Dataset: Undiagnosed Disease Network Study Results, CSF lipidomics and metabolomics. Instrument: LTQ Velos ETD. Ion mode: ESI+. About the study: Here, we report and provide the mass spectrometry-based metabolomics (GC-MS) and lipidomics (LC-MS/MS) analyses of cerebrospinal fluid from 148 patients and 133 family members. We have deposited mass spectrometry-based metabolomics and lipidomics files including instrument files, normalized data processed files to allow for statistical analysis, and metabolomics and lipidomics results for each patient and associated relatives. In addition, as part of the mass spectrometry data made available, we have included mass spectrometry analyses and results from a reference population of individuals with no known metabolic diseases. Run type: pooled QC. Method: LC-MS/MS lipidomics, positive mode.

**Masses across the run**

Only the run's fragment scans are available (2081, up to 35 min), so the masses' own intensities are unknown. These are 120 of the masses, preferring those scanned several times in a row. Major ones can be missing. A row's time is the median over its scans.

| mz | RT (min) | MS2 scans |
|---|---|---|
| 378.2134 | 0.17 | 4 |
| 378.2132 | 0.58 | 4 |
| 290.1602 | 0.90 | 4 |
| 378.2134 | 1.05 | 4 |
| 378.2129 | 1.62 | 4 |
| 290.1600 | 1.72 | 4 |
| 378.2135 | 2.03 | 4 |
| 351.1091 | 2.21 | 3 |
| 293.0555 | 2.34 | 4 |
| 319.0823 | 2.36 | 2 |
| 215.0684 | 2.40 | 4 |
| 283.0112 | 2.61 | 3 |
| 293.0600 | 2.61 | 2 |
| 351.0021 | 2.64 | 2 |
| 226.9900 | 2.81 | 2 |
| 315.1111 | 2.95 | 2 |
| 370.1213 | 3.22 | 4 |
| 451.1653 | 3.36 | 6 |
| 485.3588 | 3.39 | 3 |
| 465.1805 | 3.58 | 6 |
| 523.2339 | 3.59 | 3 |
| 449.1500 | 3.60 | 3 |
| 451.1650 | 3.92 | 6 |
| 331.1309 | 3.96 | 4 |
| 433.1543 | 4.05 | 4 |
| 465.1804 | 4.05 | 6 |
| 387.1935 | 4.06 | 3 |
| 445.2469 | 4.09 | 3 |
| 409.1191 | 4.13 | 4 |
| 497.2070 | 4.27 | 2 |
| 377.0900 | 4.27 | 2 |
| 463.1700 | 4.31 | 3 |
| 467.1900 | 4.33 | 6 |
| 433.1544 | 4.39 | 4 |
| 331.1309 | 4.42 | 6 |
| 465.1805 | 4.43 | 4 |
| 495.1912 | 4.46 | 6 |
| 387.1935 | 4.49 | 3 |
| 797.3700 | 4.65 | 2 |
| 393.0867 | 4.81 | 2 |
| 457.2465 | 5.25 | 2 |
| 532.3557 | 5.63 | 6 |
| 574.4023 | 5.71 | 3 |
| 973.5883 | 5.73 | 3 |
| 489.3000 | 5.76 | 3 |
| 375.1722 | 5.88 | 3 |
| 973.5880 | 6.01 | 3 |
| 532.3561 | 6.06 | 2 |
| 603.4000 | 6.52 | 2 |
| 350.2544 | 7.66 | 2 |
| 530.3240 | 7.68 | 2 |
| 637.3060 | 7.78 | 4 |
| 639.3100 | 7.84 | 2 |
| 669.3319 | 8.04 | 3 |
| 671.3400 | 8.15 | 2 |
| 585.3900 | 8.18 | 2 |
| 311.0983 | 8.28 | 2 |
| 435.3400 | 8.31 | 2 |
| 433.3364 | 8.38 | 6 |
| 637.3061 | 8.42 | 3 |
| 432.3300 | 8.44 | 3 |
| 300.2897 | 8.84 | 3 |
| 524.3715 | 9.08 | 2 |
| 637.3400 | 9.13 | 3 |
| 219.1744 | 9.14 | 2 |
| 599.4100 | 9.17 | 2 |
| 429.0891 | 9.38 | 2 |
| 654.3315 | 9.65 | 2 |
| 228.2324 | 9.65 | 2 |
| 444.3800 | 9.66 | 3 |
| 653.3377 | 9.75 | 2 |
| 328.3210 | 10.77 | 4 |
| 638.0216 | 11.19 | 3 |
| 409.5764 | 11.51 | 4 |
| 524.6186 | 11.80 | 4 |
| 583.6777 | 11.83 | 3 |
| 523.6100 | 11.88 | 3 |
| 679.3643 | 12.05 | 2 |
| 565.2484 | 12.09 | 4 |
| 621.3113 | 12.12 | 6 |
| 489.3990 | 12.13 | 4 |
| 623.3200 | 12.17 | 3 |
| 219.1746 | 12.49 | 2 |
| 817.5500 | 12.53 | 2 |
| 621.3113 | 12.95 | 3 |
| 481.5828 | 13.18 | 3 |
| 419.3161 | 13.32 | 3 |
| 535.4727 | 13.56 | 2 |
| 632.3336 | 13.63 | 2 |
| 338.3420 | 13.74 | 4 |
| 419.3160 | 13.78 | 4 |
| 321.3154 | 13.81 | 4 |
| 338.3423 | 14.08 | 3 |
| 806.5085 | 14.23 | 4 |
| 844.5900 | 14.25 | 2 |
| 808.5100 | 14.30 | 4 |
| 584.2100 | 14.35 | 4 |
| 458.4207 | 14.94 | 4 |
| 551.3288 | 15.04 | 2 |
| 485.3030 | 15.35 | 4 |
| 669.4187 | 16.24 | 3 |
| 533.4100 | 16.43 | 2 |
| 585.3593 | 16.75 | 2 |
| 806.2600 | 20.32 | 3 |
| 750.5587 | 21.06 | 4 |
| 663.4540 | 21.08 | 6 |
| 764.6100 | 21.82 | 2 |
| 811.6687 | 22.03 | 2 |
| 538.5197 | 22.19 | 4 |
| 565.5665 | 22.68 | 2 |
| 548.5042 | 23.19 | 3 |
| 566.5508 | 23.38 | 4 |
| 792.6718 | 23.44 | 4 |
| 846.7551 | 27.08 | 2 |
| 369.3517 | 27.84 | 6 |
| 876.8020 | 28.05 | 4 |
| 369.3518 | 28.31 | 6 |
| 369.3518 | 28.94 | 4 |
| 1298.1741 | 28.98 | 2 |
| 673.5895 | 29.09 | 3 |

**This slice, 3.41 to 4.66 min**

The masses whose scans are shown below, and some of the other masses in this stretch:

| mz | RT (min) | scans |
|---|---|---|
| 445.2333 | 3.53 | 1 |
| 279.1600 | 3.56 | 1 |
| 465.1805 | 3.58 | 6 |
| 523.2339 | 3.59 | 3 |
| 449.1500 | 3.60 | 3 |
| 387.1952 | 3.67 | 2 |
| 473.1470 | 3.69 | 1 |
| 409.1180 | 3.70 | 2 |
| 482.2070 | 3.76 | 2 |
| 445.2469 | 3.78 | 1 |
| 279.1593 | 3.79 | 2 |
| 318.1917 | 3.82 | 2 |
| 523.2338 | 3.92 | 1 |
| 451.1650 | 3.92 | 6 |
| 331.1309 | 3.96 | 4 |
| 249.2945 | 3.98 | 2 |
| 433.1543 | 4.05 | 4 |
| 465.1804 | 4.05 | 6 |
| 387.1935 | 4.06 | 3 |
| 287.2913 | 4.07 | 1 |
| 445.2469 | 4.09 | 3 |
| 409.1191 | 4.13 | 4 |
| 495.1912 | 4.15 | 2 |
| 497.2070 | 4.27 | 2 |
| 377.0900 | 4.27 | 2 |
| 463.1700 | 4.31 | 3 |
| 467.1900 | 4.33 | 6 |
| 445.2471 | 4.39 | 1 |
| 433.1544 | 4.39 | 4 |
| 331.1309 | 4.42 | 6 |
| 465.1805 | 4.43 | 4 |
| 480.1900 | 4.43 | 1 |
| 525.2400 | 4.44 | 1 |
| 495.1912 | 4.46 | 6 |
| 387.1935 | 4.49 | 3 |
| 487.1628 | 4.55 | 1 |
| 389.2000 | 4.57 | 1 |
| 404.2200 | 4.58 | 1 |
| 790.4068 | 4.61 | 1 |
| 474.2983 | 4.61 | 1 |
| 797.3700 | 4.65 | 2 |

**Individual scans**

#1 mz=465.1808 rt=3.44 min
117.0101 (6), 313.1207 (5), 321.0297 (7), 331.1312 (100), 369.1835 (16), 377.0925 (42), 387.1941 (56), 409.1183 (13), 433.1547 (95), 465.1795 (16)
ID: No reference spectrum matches. Tentative formulas, best first: C20H35O8P2+, score 0.65. Top candidate: [M+H]+ of C20H34O8P2. Assuming C20H35O8P2+: fragment formulas: 433.1547 C19H31O7P2+, 409.1183 C16H27O8P2+, 377.0925 C15H23O7P2+, 369.1835 C19H30O5P+, 321.0297 C11H15O7P2+, 313.1207 C15H22O5P+. Precursor loses CH4O to 433.1547, C4H8 to 409.1183.

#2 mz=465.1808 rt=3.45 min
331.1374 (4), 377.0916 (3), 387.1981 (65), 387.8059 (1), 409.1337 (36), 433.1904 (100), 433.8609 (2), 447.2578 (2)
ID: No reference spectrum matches. Tentative formulas, best first: C29H25N2O4+, score 0.53. Top candidate: [M+H]+ of C29H24N2O4.

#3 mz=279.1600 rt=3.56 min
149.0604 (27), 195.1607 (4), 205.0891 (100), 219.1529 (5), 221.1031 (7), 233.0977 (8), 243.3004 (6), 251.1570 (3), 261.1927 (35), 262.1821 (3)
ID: Best ion formula, uncertain: C16H23O4+. Much of the strong signal is not assigned to this ion.

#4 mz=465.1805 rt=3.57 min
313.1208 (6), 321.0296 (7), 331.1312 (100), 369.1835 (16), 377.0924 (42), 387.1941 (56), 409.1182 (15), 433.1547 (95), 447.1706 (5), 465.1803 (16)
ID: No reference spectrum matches. Tentative formulas, best first: C20H35O8P2+, score 0.66. Top candidate: [M+H]+ of C20H34O8P2. Assuming C20H35O8P2+: assigned ions: 447.1706 C20H33O7P2+, 433.1547 C19H31O7P2+, 409.1182 C16H27O8P2+, 377.0924 C15H23O7P2+, 369.1835 C19H30O5P+, 321.0296 C11H15O7P2+, 313.1208 C15H22O5P+. Precursor loses CH4O to 433.1547, C4H8 to 409.1182.

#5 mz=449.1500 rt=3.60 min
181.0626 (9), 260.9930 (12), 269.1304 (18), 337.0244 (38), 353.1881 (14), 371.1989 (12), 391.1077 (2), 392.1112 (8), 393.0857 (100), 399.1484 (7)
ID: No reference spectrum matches. Tentative formulas, best first: C19H31O8P2+, score 0.15.

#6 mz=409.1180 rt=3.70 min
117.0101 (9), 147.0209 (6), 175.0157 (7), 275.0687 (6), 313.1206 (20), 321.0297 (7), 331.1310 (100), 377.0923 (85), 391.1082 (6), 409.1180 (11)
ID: Likely metal adduct ion.

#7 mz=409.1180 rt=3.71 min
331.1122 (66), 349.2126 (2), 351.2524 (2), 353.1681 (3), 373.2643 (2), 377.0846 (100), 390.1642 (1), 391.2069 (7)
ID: Likely metal adduct ion. A better scan would help confirm this.

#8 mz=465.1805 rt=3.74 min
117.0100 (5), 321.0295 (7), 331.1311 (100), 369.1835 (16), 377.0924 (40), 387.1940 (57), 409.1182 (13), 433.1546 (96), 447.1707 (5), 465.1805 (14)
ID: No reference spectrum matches. Tentative formulas, best first: C20H35O8P2+, score 0.68. Top candidate: [M+H]+ of C20H34O8P2. Assuming C20H35O8P2+: fragments: 447.1707 C20H33O7P2+, 433.1546 C19H31O7P2+, 409.1182 C16H27O8P2+, 377.0924 C15H23O7P2+, 369.1835 C19H30O5P+, 321.0295 C11H15O7P2+. Precursor loses CH4O to 433.1546, C4H8 to 409.1182.

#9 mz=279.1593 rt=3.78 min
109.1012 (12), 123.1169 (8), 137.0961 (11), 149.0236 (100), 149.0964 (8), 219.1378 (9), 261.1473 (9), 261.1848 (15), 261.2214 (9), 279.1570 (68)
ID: Likely formula C16H22O4 ([M+H]+, ion C16H23O4+). Likely class: Benzene and substituted derivatives.
Fragment ions:
- 279.1570 precursor
- 219.1378 C14H19O2+ (loss of C2H4O2)
- 149.0964 C10H13O+
- 149.0236 C8H5O3+
- 137.0961 C9H13O+
- 123.1169 C9H15+
- 109.1012 C8H13+

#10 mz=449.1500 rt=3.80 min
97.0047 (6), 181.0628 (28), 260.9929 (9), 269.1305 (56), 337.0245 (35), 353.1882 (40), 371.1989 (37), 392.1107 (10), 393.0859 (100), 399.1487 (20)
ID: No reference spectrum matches. Tentative formulas, best first: C19H31O8P2+, score 0.09.

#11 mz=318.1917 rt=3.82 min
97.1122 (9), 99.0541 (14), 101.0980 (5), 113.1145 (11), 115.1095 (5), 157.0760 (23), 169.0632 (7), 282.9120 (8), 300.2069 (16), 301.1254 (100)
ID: Ion formula C15H28NO6+; adduct and structure open. A better scan would help confirm this. Much of the strong signal is not assigned to this ion.

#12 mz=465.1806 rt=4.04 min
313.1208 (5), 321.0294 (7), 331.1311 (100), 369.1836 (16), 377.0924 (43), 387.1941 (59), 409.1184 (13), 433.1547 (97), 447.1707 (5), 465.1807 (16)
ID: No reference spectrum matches. Tentative formulas, best first: C20H35O8P2+, score 0.68. Top candidate: [M+H]+ of C20H34O8P2. Assuming C20H35O8P2+: fragments: 447.1707 C20H33O7P2+, 433.1547 C19H31O7P2+, 409.1184 C16H27O8P2+, 377.0924 C15H23O7P2+, 369.1836 C19H30O5P+, 321.0294 C11H15O7P2+, 313.1208 C15H22O5P+. Precursor loses CH4O to 433.1547, C4H8 to 409.1184.

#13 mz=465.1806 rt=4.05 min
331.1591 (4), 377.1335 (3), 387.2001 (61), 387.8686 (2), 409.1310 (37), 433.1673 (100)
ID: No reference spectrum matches. Tentative formulas, best first: C29H25N2O4+, score 0.32.

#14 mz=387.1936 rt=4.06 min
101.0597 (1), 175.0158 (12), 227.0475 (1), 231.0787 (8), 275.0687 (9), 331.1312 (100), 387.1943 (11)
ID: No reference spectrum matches. Tentative formulas, best first: C19H32O6P+, score 0.57; C24H28NaO3+, score 0.09. Assuming C19H32O6P+: assigned product ions: 331.1312 C15H24O6P+, 275.0687 C11H16O6P+, 231.0787 C10H16O4P+, 175.0158 C6H8O4P+. Precursor loses C4H8 to 331.1312.

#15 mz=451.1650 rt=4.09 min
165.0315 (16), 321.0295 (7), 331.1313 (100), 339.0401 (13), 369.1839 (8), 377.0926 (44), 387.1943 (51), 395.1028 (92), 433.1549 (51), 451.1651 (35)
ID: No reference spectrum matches. Tentative formulas, best first: C19H33O8P2+, score 0.65; C24H29NaO5P+, score 0.10. Top candidate: [M+H]+ of C19H32O8P2. Assuming C19H33O8P2+: peaks explained: 433.1549 C19H31O7P2+, 395.1028 C15H25O8P2+, 377.0926 C15H23O7P2+, 369.1839 C19H30O5P+, 339.0401 C11H17O8P2+, 321.0295 C11H15O7P2+, 165.0315 C5H10O4P+. Precursor loses H2O to 433.1549, C4H8 to 395.1028.

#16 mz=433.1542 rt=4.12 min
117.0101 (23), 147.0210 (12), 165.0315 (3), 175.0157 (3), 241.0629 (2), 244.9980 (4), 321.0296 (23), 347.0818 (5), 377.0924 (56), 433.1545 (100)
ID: Best ion formula, uncertain: C19H31O7P2+.
Fragment ions:
- 433.1545 precursor
- 377.0924 C15H23O7P2+ (loss of C4H8)
- 347.0818 C14H21O6P2+ (loss of C5H10O)
- 321.0296 C11H15O7P2+
- 244.9980 C5H11O7P2+
- 175.0157 C6H8O4P+
- 165.0315 C5H10O4P+
- 147.0210 C5H8O3P+
Possible structures for C19H30O7P2 [M+H]+ (probability):
- CC(C)(C)c1ccc(OP2(=O)OCC3(COP(=O)(O)C3)CO2)c(C(C)(C)C)c1 (in silico), p=16%
- something else, p=84%

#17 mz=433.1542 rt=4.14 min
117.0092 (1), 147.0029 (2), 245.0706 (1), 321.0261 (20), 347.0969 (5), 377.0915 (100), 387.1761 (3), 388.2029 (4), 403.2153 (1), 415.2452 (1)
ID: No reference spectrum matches. Tentative formulas, best first: C20H25N4O5S+, score 0.12. Precursor loses C4H8 to 377.0915.

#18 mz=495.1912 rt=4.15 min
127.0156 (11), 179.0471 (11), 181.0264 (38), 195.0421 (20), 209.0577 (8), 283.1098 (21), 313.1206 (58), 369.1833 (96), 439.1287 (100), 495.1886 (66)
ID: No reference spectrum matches. Tentative formulas, best first: C21H37O9P2+, score 0.82. Top candidate: [M+H]+ of C21H36O9P2. Assuming C21H37O9P2+: peaks explained: 439.1287 C17H29O9P2+, 369.1833 C19H30O5P+, 313.1206 C15H22O5P+, 283.1098 C14H20O4P+, 209.0577 C7H14O5P+, 195.0421 C6H12O5P+, 181.0264 C5H10O5P+, 179.0471 C6H12O4P+, 127.0156 C2H8O4P+. Precursor loses C4H8 to 439.1287.

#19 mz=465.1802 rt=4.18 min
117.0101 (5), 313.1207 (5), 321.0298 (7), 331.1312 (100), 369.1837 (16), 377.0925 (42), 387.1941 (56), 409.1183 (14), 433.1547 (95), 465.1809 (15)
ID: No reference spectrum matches. Tentative formulas, best first: C20H35O8P2+, score 0.66. Top candidate: [M+H]+ of C20H34O8P2. Assuming C20H35O8P2+: fragment formulas: 433.1547 C19H31O7P2+, 409.1183 C16H27O8P2+, 377.0925 C15H23O7P2+, 369.1837 C19H30O5P+, 321.0298 C11H15O7P2+, 313.1207 C15H22O5P+. Precursor loses CH4O to 433.1547, C4H8 to 409.1183.

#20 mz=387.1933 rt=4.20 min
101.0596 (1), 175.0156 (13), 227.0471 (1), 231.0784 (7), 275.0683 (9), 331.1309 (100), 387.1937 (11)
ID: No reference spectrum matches. Tentative formulas, best first: C19H32O6P+, score 0.58; C24H28NaO3+, score 0.09. Assuming C19H32O6P+: assigned product ions: 331.1309 C15H24O6P+, 275.0683 C11H16O6P+, 231.0784 C10H16O4P+, 175.0156 C6H8O4P+. Precursor loses C4H8 to 331.1309.

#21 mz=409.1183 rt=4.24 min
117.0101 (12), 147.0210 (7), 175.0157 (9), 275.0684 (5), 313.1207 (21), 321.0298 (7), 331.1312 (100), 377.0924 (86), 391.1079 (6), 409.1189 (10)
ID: Likely metal adduct ion.

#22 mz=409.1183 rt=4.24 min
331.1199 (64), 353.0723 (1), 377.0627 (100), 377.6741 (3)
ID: Likely metal adduct ion. A better scan would help confirm this.

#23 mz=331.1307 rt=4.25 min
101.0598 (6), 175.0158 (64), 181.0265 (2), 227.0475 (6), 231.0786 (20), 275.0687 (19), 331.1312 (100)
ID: Best ion formula, uncertain: C15H24O6P+.
Fragment ions:
- 331.1312 precursor
- 275.0687 C11H16O6P+ (loss of C4H8)
- 231.0786 C10H16O4P+
- 227.0475 C10H12O4P+
- 175.0158 C6H8O4P+
- 101.0598 C5H9O2+
Possible structures for C15H23O6P [M+H]+ (probability):
- CCCCOP(=O)(OCC1(CO)COC1)Oc1ccccc1 (in silico), p=15%
- something else, p=85%

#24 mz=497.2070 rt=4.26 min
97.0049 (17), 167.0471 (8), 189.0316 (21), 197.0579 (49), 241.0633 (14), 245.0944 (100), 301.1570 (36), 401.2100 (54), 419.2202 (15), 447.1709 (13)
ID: Best ion formula, uncertain: C21H39O9P2+.
Fragment ions:
- 447.1709 C20H33O7P2+
- 401.2100 C20H34O6P+ (loss of CH5O3P)
- 301.1570 C15H26O4P+
- 245.0944 C11H18O4P+
- 241.0633 C11H14O4P+
- 197.0579 C6H14O5P+
- 189.0316 C7H10O4P+
- 167.0471 C5H12O4P+
- 97.0049 CH6O3P+

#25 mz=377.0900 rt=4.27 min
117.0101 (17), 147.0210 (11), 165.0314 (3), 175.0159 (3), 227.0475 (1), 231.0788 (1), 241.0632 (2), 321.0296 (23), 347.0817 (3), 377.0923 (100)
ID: Likely calcium adduct ion: CaC17H21O7+.

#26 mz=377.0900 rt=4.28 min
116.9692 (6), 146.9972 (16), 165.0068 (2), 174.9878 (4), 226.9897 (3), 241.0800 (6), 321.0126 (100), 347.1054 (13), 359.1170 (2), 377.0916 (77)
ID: Likely calcium adduct ion: CaC17H21O7+. A better scan would help confirm this.

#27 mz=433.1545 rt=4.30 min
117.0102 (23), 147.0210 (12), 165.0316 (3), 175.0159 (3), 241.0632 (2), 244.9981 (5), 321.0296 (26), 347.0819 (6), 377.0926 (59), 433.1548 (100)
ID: Best ion formula, uncertain: C19H31O7P2+.
Fragment ions:
- 433.1548 precursor
- 377.0926 C15H23O7P2+ (loss of C4H8)
- 347.0819 C14H21O6P2+ (loss of C5H10O)
- 321.0296 C11H15O7P2+
- 244.9981 C5H11O7P2+
- 175.0159 C6H8O4P+
- 165.0316 C5H10O4P+
- 147.0210 C5H8O3P+
Possible structures for C19H30O7P2 [M+H]+ (probability):
- CC(C)(C)c1ccc(OP2(=O)OCC3(COP(=O)(O)C3)CO2)c(C(C)(C)C)c1 (in silico), p=16%
- something else, p=84%

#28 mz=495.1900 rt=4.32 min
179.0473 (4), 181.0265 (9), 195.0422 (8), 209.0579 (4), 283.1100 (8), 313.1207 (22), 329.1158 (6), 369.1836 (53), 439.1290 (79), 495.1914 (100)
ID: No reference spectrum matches. Tentative formulas, best first: C21H37O9P2+, score 0.44. Precursor loses C4H8 to 439.1290.

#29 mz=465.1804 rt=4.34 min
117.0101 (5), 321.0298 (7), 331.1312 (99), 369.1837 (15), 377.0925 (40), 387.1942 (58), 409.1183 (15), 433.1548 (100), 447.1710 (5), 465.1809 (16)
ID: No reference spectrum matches. Tentative formulas, best first: C20H35O8P2+, score 0.66. Top candidate: [M+H]+ of C20H34O8P2. Assuming C20H35O8P2+: assigned ions: 447.1710 C20H33O7P2+, 433.1548 C19H31O7P2+, 409.1183 C16H27O8P2+, 377.0925 C15H23O7P2+, 369.1837 C19H30O5P+, 321.0298 C11H15O7P2+. Precursor loses CH4O to 433.1548, C4H8 to 409.1183.

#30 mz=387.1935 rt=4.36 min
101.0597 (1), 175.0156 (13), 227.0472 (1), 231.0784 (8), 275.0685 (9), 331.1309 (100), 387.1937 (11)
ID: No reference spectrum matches. Tentative formulas, best first: C19H32O6P+, score 0.58; C24H28NaO3+, score 0.09. Assuming C19H32O6P+: assigned ions: 331.1309 C15H24O6P+, 275.0685 C11H16O6P+, 231.0784 C10H16O4P+, 175.0156 C6H8O4P+. Precursor loses C4H8 to 331.1309.

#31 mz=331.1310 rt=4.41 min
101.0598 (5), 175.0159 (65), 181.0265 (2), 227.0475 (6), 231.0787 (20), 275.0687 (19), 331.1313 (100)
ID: Best ion formula, uncertain: C15H24O6P+.
Fragment ions:
- 331.1313 precursor
- 275.0687 C11H16O6P+ (loss of C4H8)
- 231.0787 C10H16O4P+
- 227.0475 C10H12O4P+
- 175.0159 C6H8O4P+
- 101.0598 C5H9O2+
Possible structures for C15H23O6P [M+H]+ (probability):
- CCCCOP(=O)(OCC1(CO)COC1)Oc1ccccc1 (in silico), p=15%
- something else, p=85%

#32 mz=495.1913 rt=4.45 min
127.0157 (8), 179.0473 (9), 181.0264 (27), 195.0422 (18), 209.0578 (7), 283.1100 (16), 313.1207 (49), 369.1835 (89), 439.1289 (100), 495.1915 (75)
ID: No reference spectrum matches. Tentative formulas, best first: C21H37O9P2+, score 0.83. Top candidate: [M+H]+ of C21H36O9P2. Assuming C21H37O9P2+: peaks explained: 439.1289 C17H29O9P2+, 369.1835 C19H30O5P+, 313.1207 C15H22O5P+, 283.1100 C14H20O4P+, 209.0578 C7H14O5P+, 195.0422 C6H12O5P+, 181.0264 C5H10O5P+, 179.0473 C6H12O4P+, 127.0157 C2H8O4P+. Precursor loses C4H8 to 439.1289.

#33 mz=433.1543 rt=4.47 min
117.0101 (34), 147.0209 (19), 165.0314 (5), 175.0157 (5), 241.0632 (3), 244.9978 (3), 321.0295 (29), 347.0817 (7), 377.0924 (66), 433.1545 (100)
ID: Best ion formula, uncertain: C19H31O7P2+.
Fragment ions:
- 433.1545 precursor
- 377.0924 C15H23O7P2+ (loss of C4H8)
- 347.0817 C14H21O6P2+ (loss of C5H10O)
- 321.0295 C11H15O7P2+
- 244.9978 C5H11O7P2+
- 241.0632 C11H14O4P+
- 175.0157 C6H8O4P+
- 165.0314 C5H10O4P+
- 147.0209 C5H8O3P+
Possible structures for C19H30O7P2 [M+H]+ (probability):
- CC(C)(C)c1ccc(OP2(=O)OCC3(COP(=O)(O)C3)CO2)c(C(C)(C)C)c1 (in silico), p=16%
- something else, p=84%

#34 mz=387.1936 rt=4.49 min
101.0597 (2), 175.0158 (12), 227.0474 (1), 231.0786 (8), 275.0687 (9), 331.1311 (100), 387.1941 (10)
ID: Best ion formula, uncertain: C22H23N6O+. This ion alone may not settle the call.
Fragment ions:
- 387.1941 precursor
- 331.1311 C18H15N6O+ (loss of C4H8)

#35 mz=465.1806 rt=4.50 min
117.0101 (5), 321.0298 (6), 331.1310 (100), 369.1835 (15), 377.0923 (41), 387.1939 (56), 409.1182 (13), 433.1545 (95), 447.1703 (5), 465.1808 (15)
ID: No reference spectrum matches. Tentative formulas, best first: C20H35O8P2+, score 0.66. Top candidate: [M+H]+ of C20H34O8P2. Assuming C20H35O8P2+: assigned ions: 447.1703 C20H33O7P2+, 433.1545 C19H31O7P2+, 409.1182 C16H27O8P2+, 377.0923 C15H23O7P2+, 369.1835 C19H30O5P+, 321.0298 C11H15O7P2+. Precursor loses CH4O to 433.1545, C4H8 to 409.1182.

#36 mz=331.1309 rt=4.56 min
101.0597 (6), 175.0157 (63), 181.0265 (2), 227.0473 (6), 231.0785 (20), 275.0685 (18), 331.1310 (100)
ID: Best ion formula, uncertain: C15H24O6P+.
Fragment ions:
- 331.1310 precursor
- 275.0685 C11H16O6P+ (loss of C4H8)
- 231.0785 C10H16O4P+
- 227.0473 C10H12O4P+
- 175.0157 C6H8O4P+
- 101.0597 C5H9O2+
Possible structures for C15H23O6P [M+H]+ (probability):
- CCCCOP(=O)(OCC1(CO)COC1)Oc1ccccc1 (in silico), p=15%
- something else, p=85%

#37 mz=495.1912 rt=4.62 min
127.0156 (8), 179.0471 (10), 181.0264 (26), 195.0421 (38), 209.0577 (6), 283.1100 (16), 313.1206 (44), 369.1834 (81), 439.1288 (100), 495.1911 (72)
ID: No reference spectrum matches. Tentative formulas, best first: C21H37O9P2+, score 0.82. Top candidate: [M+H]+ of C21H36O9P2. Assuming C21H37O9P2+: peaks explained: 439.1288 C17H29O9P2+, 369.1834 C19H30O5P+, 313.1206 C15H22O5P+, 283.1100 C14H20O4P+, 209.0577 C7H14O5P+, 195.0421 C6H12O5P+, 181.0264 C5H10O5P+, 179.0471 C6H12O4P+, 127.0156 C2H8O4P+. Precursor loses C4H8 to 439.1288.

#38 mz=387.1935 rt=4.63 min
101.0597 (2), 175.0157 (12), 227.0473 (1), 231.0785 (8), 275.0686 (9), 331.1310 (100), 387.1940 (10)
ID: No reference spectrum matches. Tentative formulas, best first: C19H32O6P+, score 0.58; C24H28NaO3+, score 0.09. Assuming C19H32O6P+: assigned product ions: 331.1310 C15H24O6P+, 275.0686 C11H16O6P+, 231.0785 C10H16O4P+, 175.0157 C6H8O4P+. Precursor loses C4H8 to 331.1310.

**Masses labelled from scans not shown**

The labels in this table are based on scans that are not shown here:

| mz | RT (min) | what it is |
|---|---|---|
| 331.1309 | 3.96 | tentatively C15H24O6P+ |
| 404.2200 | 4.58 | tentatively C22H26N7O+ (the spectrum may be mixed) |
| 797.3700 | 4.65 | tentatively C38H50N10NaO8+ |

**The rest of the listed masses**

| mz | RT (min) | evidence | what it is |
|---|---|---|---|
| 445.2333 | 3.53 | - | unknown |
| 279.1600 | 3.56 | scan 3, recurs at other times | tentatively C16H23O4+ (the spectrum may be mixed) (perhaps background, or a peak's tail) |
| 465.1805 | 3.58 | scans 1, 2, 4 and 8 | unknown |
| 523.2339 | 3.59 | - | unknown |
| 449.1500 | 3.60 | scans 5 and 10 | unknown |
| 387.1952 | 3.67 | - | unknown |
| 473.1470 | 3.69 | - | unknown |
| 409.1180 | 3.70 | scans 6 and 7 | probably a metal adduct ion |
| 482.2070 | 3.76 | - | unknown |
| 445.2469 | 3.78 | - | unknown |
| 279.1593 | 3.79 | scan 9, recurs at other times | probably C16H22O4 [M+H]+ (perhaps background, or a peak's tail) |
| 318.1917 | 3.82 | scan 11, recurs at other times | probably C15H28NO6+ (the spectrum may be mixed) (perhaps background, or a peak's tail) |
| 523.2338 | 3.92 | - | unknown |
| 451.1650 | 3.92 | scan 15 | unknown |
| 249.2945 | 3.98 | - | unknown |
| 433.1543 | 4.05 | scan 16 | tentatively C19H31O7P2+ |
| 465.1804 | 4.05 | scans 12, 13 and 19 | unknown |
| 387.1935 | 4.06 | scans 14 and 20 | unknown |
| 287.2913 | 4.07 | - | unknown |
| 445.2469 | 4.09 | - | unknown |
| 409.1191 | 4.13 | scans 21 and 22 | probably a metal adduct ion |
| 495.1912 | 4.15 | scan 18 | unknown |
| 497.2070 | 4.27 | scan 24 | tentatively C21H39O9P2+ |
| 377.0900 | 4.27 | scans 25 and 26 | probably a calcium adduct ion |
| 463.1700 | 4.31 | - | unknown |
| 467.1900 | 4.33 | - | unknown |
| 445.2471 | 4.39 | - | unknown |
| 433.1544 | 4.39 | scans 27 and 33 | tentatively C19H31O7P2+ |
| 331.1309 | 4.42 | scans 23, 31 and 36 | tentatively C15H24O6P+ |
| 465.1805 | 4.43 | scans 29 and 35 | unknown |
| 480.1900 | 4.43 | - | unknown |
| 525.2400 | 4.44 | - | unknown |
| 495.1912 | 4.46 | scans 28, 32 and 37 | unknown |
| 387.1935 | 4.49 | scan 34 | tentatively C22H23N6O+ |
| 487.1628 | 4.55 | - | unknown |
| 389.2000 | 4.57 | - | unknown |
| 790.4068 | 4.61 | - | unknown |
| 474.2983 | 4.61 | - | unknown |